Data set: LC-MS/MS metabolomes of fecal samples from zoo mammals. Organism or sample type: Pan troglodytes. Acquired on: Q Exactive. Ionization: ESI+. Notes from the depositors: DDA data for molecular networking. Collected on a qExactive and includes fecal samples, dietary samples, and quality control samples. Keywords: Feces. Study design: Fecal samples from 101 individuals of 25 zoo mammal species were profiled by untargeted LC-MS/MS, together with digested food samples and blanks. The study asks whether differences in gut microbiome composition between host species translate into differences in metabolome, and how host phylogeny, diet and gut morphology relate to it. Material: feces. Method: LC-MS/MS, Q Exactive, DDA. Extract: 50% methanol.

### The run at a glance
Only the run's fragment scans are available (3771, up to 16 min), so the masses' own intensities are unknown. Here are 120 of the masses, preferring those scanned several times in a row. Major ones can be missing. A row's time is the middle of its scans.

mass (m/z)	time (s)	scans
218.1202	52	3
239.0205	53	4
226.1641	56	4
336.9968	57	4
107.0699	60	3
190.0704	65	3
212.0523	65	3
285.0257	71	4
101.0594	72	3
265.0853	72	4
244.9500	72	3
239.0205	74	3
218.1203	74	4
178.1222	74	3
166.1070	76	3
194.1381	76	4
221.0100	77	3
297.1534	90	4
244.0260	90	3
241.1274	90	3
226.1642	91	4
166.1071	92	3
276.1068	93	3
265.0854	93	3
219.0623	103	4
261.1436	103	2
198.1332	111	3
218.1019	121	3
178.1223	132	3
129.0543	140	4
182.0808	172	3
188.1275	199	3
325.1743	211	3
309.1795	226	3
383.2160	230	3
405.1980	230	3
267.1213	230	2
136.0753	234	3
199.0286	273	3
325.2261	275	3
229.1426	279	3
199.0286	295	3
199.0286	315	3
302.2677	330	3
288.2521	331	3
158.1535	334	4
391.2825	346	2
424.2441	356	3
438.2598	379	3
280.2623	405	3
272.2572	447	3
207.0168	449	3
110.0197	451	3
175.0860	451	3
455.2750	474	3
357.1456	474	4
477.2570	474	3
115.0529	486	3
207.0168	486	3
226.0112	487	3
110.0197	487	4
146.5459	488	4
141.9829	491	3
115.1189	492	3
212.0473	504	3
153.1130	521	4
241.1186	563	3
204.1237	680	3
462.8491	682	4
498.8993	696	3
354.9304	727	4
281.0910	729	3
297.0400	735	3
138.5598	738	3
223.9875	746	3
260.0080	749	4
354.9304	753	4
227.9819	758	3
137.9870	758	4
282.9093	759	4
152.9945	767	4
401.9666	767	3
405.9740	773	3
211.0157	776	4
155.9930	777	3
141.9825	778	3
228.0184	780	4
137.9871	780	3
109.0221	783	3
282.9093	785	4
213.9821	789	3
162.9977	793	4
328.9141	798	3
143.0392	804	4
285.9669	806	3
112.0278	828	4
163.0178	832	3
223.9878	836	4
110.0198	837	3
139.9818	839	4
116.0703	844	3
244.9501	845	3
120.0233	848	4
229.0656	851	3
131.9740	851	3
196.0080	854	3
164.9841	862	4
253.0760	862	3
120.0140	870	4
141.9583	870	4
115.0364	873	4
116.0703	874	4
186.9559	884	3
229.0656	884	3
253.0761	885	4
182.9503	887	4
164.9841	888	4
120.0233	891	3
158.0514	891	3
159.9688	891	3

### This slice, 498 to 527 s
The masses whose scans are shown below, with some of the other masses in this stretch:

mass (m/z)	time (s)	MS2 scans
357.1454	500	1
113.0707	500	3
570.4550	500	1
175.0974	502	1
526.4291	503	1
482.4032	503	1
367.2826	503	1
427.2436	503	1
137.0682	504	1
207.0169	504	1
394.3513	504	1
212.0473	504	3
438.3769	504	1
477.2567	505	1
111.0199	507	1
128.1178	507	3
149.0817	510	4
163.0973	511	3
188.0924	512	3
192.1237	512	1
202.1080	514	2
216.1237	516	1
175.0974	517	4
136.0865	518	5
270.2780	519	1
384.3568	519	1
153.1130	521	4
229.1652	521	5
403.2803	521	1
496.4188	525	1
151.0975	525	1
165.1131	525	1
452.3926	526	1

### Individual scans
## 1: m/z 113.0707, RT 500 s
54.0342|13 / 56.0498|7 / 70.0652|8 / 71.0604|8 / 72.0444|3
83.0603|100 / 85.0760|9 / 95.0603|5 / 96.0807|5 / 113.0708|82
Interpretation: The ion is C5H9N2O+. Confidence 1.00.
Fragment ions: 54.0342 C3H4N+ loss of C2H5NO; 56.0498 C3H6N+ loss of C2H3NO; 70.0652 C4H8N+ loss of HNCO; 71.0604 C3H7N2+ loss of C2H2O; 83.0603 C4H7N2+ loss of CH2O; 85.0760 C4H9N2+ loss of CO; 95.0603 C5H7N2+ loss of H2O; 113.0708 C5H9N2O+ precursor

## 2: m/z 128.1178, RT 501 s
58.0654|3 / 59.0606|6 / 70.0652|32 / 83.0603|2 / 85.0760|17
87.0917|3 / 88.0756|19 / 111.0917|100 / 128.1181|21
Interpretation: The ion is C6H14N3+. Confidence 1.00.
Fragment ions: 59.0606 C2H7N2+ loss of C4H7N; 70.0652 C4H8N+ loss of C2H6N2; 85.0760 C4H9N2+ loss of C2H5N; 111.0917 C6H11N2+ loss of NH3; 128.1181 C6H14N3+ precursor
Chance of each structure for C6H13N3 [M+H]+: 2-(2-methyl-4,5-dihydroimidazol-1-yl)ethanamine, CC1=NCCN1CCN 0.10; not listed 0.90

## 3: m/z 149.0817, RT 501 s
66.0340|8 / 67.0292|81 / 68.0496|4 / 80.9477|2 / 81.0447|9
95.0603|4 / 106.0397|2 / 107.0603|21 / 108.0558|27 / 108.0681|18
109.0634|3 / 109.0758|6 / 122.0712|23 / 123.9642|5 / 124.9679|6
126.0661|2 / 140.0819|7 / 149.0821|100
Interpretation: The ion is C7H9N4+. Confidence 1.00.
Fragment ions: 66.0340 C4H4N+ loss of C3H5N3; 67.0292 C3H3N2+ loss of C4H6N2; 68.0496 C4H6N+ loss of C3H3N3; 81.0447 C4H5N2+ loss of C3H4N2; 95.0603 C5H7N2+ loss of C2H2N2; 107.0603 C6H7N2+ loss of CH2N2; 108.0558 C5H6N3+ loss of C2H3N; 108.0681 C6H8N2+•; 109.0758 C6H9N2+ loss of CN2; 122.0712 C6H8N3+ loss of HCN; 149.0821 C7H9N4+ precursor

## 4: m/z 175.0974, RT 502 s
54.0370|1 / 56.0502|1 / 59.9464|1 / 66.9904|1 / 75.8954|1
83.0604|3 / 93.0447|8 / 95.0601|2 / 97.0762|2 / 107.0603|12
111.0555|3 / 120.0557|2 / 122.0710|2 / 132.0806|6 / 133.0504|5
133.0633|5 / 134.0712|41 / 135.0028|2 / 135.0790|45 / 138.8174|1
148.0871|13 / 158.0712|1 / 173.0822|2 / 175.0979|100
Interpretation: The ion is C9H11N4+. Confidence 1.00.
Fragment ions: 83.0604 C4H7N2+ loss of C5H4N2; 93.0447 C5H5N2+ loss of C4H6N2; 107.0603 C6H7N2+ loss of C3H4N2; 120.0557 C6H6N3+ loss of C3H5N; 122.0710 C6H8N3+ loss of C3H3N; 133.0504 C6H5N4+ loss of C3H6; 133.0633 C7H7N3+•; 134.0712 C7H8N3+ loss of C2H3N; 135.0790 C7H9N3+•; 148.0871 C8H10N3+ loss of HCN; 175.0979 C9H11N4+ precursor

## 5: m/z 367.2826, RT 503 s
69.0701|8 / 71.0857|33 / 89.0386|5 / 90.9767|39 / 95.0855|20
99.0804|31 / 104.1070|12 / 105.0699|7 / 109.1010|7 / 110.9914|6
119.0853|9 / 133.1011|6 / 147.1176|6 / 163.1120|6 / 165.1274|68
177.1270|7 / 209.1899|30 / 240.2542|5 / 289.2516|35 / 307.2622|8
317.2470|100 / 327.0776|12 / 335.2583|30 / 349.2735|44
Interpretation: The ion is C22H39O4+. Confidence 0.99.
Fragment ions: 69.0701 C5H9+; 71.0857 C5H11+; 89.0386 C7H5+; 95.0855 C7H11+; 99.0804 C6H11O+; 105.0699 C8H9+; 109.1010 C8H13+; 119.0853 C9H11+; 133.1011 C10H13+; 147.1176 C11H15+; 163.1120 C11H15O+; 165.1274 C11H17O+; 177.1270 C12H17O+ loss of C10H22O3; 209.1899 C14H25O+ loss of C8H14O3; 289.2516 C20H33O+ loss of C2H6O3; 307.2622 C20H35O2+ loss of C2H4O2; 317.2470 C21H33O2+; 335.2583 C21H35O3+ loss of CH4O; 349.2735 C22H37O3+ loss of H2O

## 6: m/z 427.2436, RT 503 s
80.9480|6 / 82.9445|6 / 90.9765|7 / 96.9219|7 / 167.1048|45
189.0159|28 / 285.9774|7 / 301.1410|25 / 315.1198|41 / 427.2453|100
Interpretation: Ion C24H36NaO5+, likely [M+Na]+ of C24H36O5; structure open. Confidence 0.93.
Fragment ions: 167.1048 C8H16NaO2+; 189.0159 C8H6NaO4+; 301.1410 C16H22NaO4+ loss of C8H14O; 315.1198 C16H20NaO5+ loss of C8H16; 427.2453 C24H36NaO5+ precursor
Chance of each structure for C24H36O5 [M+Na]+: CCCCC(CC)COC(=O)c1ccccc1C(=O)OCC(CC)CCC(C)=O (in silico) 0.14; 2-O-octanoyl 1-O-octyl benzene-1,2-dicarboxylate, CCCCCCCCOC(=O)c1ccccc1C(=O)OC(=O)CCCCCCC 0.12; not listed 0.74

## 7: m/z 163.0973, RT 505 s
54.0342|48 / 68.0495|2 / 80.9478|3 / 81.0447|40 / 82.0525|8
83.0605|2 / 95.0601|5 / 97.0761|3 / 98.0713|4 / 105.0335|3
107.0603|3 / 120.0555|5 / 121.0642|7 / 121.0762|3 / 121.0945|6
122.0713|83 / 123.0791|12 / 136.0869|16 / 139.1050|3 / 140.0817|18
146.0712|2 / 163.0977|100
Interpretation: The ion is C8H11N4+. Confidence 1.00.
Fragment ions: 54.0342 C3H4N+ loss of C5H7N3; 81.0447 C4H5N2+ loss of C4H6N2; 95.0601 C5H7N2+ loss of C3H4N2; 98.0713 C4H8N3+ loss of C4H3N; 120.0555 C6H6N3+ loss of C2H5N; 122.0713 C6H8N3+ loss of C2H3N; 123.0791 C6H9N3+•; 136.0869 C7H10N3+ loss of HCN; 163.0977 C8H11N4+ precursor

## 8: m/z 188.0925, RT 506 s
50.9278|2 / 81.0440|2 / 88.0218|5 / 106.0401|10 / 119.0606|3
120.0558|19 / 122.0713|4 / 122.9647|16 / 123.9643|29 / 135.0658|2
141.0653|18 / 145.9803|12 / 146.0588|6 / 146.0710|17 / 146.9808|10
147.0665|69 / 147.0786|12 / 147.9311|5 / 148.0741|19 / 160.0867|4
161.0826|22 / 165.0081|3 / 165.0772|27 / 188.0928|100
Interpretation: The ion is C9H10N5+. Confidence 0.99.
Fragment ions: 106.0401 C5H4N3+ loss of C4H6N2; 119.0606 C7H7N2+ loss of C2H3N3; 120.0558 C6H6N3+ loss of C3H4N2; 122.0713 C6H8N3+ loss of C3H2N2; 146.0710 C8H8N3+ loss of CH2N2; 147.0665 C7H7N4+ loss of C2H3N; 147.0786 C8H9N3+•; 148.0741 C7H8N4+•; 161.0826 C8H9N4+ loss of HCN; 188.0928 C9H10N5+ precursor

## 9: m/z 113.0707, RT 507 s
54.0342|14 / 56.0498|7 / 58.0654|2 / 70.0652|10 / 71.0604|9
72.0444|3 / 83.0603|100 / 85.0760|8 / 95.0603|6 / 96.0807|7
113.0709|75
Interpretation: The ion is C5H9N2O+. Confidence 1.00.
Fragment ions: 54.0342 C3H4N+ loss of C2H5NO; 56.0498 C3H6N+ loss of C2H3NO; 70.0652 C4H8N+ loss of HNCO; 71.0604 C3H7N2+ loss of C2H2O; 83.0603 C4H7N2+ loss of CH2O; 85.0760 C4H9N2+ loss of CO; 95.0603 C5H7N2+ loss of H2O; 113.0709 C5H9N2O+ precursor

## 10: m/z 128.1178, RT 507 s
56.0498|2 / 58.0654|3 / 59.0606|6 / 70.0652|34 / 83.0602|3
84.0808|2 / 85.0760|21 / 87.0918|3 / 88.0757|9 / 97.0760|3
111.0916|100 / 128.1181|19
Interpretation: The ion is C6H14N3+. Confidence 1.00.
Fragment ions: 59.0606 C2H7N2+ loss of C4H7N; 70.0652 C4H8N+ loss of C2H6N2; 85.0760 C4H9N2+ loss of C2H5N; 111.0916 C6H11N2+ loss of NH3; 128.1181 C6H14N3+ precursor
Chance of each structure for C6H13N3 [M+H]+: 2-(2-methyl-4,5-dihydroimidazol-1-yl)ethanamine, CC1=NCCN1CCN 0.10; not listed 0.90

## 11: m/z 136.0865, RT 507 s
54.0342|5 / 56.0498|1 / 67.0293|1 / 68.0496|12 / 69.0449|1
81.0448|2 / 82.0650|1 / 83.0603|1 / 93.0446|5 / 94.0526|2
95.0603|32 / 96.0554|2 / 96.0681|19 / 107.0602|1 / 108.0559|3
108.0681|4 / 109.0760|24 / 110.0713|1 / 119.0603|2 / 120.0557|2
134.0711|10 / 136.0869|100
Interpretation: The ion is C7H10N3+. Confidence 1.00.
Fragment ions: 54.0342 C3H4N+ loss of C4H6N2; 56.0498 C3H6N+ loss of C4H4N2; 68.0496 C4H6N+ loss of C3H4N2; 81.0448 C4H5N2+ loss of C3H5N; 83.0603 C4H7N2+ loss of C3H3N; 93.0446 C5H5N2+ loss of C2H5N; 95.0603 C5H7N2+ loss of C2H3N; 96.0554 C4H6N3+ loss of C3H4; 107.0602 C6H7N2+ loss of CH3N; 108.0559 C5H6N3+ loss of C2H4; 108.0681 C6H8N2+•; 109.0760 C6H9N2+ loss of HCN; 119.0603 C7H7N2+ loss of NH3; 120.0557 C6H6N3+ loss of CH4; 136.0869 C7H10N3+ precursor

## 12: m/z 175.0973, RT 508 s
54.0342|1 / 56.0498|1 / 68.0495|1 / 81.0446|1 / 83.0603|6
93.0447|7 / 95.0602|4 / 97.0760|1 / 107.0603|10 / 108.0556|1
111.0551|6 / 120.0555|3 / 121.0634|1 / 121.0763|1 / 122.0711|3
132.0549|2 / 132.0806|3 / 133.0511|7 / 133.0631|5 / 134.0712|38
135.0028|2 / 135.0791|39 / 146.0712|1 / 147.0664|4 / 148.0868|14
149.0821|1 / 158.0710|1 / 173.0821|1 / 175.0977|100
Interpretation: The ion is C9H11N4+. Confidence 1.00.
Fragment ions: 83.0603 C4H7N2+ loss of C5H4N2; 93.0447 C5H5N2+ loss of C4H6N2; 95.0602 C5H7N2+ loss of C4H4N2; 107.0603 C6H7N2+ loss of C3H4N2; 120.0555 C6H6N3+ loss of C3H5N; 122.0711 C6H8N3+ loss of C3H3N; 132.0549 C7H6N3+ loss of C2H5N; 133.0511 C6H5N4+ loss of C3H6; 133.0631 C7H7N3+•; 134.0712 C7H8N3+ loss of C2H3N; 135.0791 C7H9N3+•; 147.0664 C7H7N4+ loss of C2H4; 148.0868 C8H10N3+ loss of HCN; 175.0977 C9H11N4+ precursor

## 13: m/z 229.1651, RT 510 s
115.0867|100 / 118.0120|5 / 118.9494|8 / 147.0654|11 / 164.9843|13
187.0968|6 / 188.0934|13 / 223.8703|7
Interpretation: The ion is C10H21N4O2+. Confidence 0.94.
Fragment ions: 115.0867 C5H11N2O+ loss of C5H10N2O

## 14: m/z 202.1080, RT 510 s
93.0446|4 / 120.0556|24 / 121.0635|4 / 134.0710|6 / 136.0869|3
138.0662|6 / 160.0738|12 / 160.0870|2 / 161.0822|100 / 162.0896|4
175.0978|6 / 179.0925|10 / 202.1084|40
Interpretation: The ion is C10H12N5+. Confidence 0.99.
Fragment ions: 93.0446 C5H5N2+ loss of C5H7N3; 120.0556 C6H6N3+ loss of C4H6N2; 134.0710 C7H8N3+ loss of C3H4N2; 160.0738 C8H8N4+•; 161.0822 C8H9N4+ loss of C2H3N; 175.0978 C9H11N4+ loss of HCN; 202.1084 C10H12N5+ precursor

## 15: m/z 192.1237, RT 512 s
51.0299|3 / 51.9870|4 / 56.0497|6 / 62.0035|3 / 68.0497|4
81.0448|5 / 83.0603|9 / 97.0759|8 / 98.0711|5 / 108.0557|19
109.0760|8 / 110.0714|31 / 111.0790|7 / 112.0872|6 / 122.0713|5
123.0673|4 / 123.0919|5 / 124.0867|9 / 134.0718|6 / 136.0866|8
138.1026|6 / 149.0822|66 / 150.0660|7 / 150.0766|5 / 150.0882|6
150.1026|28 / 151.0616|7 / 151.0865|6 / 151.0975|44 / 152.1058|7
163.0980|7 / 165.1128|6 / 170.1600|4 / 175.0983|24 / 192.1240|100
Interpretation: The ion is C9H14N5+. Confidence 0.98.
Fragment ions: 56.0497 C3H6N+ loss of C6H8N4; 68.0497 C4H6N+ loss of C5H8N4; 81.0448 C4H5N2+ loss of C5H9N3; 83.0603 C4H7N2+ loss of C5H7N3; 97.0759 C5H9N2+ loss of C4H5N3; 98.0711 C4H8N3+ loss of C5H6N2; 108.0557 C5H6N3+ loss of C4H8N2; 109.0760 C6H9N2+ loss of C3H5N3; 110.0714 C5H8N3+ loss of C4H6N2; 112.0872 C5H10N3+ loss of C4H4N2; 122.0713 C6H8N3+ loss of C3H6N2; 123.0673 C5H7N4+ loss of C4H7N; 123.0919 C7H11N2+ loss of C2H3N3; 124.0867 C6H10N3+ loss of C3H4N2; 134.0718 C7H8N3+ loss of C2H6N2; 136.0866 C7H10N3+ loss of C2H4N2; 138.1026 C7H12N3+ loss of C2H2N2; 149.0822 C7H9N4+ loss of C2H5N; 150.0766 C6H8N5+ loss of C3H6; 150.1026 C8H12N3+ loss of CH2N2; 151.0975 C7H11N4+ loss of C2H3N; 152.1058 C7H12N4+•; 163.0980 C8H11N4+ loss of CH3N; 165.1128 C8H13N4+ loss of HCN; 175.0983 C9H11N4+ loss of NH3; 192.1240 C9H14N5+ precursor

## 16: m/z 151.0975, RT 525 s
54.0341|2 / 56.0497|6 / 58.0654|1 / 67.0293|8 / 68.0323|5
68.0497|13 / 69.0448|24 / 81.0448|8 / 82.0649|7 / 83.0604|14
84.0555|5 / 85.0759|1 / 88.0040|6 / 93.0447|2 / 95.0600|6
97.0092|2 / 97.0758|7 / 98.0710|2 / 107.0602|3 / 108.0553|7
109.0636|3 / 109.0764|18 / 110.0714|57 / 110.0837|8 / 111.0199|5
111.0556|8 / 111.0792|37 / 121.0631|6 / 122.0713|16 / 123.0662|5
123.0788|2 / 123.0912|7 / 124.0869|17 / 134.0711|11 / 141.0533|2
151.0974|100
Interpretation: The ion is C7H11N4+. Confidence 0.99.
Fragment ions: 56.0497 C3H6N+ loss of C4H5N3; 67.0293 C3H3N2+ loss of C4H8N2; 68.0497 C4H6N+ loss of C3H5N3; 69.0448 C3H5N2+ loss of C4H6N2; 81.0448 C4H5N2+ loss of C3H6N2; 82.0649 C5H8N+ loss of C2H3N3; 83.0604 C4H7N2+ loss of C3H4N2; 84.0555 C3H6N3+ loss of C4H5N; 93.0447 C5H5N2+ loss of C2H6N2; 95.0600 C5H7N2+ loss of C2H4N2; 97.0758 C5H9N2+ loss of C2H2N2; 107.0602 C6H7N2+ loss of CH4N2; 108.0553 C5H6N3+ loss of C2H5N; 109.0764 C6H9N2+ loss of CH2N2; 110.0714 C5H8N3+ loss of C2H3N; 121.0631 C6H7N3+•; 122.0713 C6H8N3+ loss of CH3N; 123.0662 C5H7N4+ loss of C2H4; 124.0869 C6H10N3+ loss of HCN; 134.0711 C7H8N3+ loss of NH3; 151.0974 C7H11N4+ precursor

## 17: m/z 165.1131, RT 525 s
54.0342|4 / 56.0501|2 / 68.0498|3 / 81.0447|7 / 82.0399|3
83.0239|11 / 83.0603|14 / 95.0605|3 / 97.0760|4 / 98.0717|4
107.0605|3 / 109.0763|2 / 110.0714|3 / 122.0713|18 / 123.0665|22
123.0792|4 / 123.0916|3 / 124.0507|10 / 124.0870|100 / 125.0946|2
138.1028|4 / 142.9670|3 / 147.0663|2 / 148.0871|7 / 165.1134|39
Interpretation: The ion is C8H13N4+. Confidence 1.00.
Fragment ions: 54.0342 C3H4N+ loss of C5H9N3; 81.0447 C4H5N2+ loss of C4H8N2; 83.0603 C4H7N2+ loss of C4H6N2; 122.0713 C6H8N3+ loss of C2H5N; 123.0665 C5H7N4+ loss of C3H6; 124.0870 C6H10N3+ loss of C2H3N; 148.0871 C8H10N3+ loss of NH3; 165.1134 C8H13N4+ precursor

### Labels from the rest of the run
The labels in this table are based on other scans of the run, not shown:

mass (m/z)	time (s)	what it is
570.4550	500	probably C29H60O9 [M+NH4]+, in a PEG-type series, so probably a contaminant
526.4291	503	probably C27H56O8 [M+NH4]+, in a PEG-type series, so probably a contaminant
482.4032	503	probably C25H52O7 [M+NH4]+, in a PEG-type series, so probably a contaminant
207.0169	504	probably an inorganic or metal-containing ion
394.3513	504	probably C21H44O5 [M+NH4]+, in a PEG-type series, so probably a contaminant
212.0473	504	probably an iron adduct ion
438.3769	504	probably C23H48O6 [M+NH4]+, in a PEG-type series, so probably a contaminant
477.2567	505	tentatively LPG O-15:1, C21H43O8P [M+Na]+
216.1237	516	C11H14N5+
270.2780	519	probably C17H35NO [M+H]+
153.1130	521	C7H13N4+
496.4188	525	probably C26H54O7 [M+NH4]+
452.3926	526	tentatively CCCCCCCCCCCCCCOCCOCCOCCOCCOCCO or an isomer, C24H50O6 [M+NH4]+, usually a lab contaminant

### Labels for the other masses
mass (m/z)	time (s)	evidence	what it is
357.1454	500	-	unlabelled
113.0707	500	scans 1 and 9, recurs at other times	C5H9N2O+ (perhaps background, or a peak's tail)
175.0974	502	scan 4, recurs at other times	C9H11N4+ (perhaps background, or a peak's tail)
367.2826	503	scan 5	C22H39O4+
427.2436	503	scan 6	probably C24H36O5 [M+Na]+
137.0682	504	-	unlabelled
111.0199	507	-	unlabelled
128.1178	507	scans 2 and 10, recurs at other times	C6H14N3+ (perhaps background, or a peak's tail)
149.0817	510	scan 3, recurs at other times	C7H9N4+ (perhaps background, or a peak's tail)
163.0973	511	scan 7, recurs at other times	C8H11N4+ (perhaps background, or a peak's tail)
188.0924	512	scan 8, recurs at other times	C9H10N5+ (perhaps background, or a peak's tail)
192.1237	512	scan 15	C9H14N5+
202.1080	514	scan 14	C10H12N5+
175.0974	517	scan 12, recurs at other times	C9H11N4+ (perhaps background, or a peak's tail)
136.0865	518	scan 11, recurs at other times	C7H10N3+ (perhaps background, or a peak's tail)
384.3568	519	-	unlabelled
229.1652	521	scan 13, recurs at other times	C10H21N4O2+ (perhaps background, or a peak's tail)
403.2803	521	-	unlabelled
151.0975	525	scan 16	C7H11N4+
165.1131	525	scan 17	C8H13N4+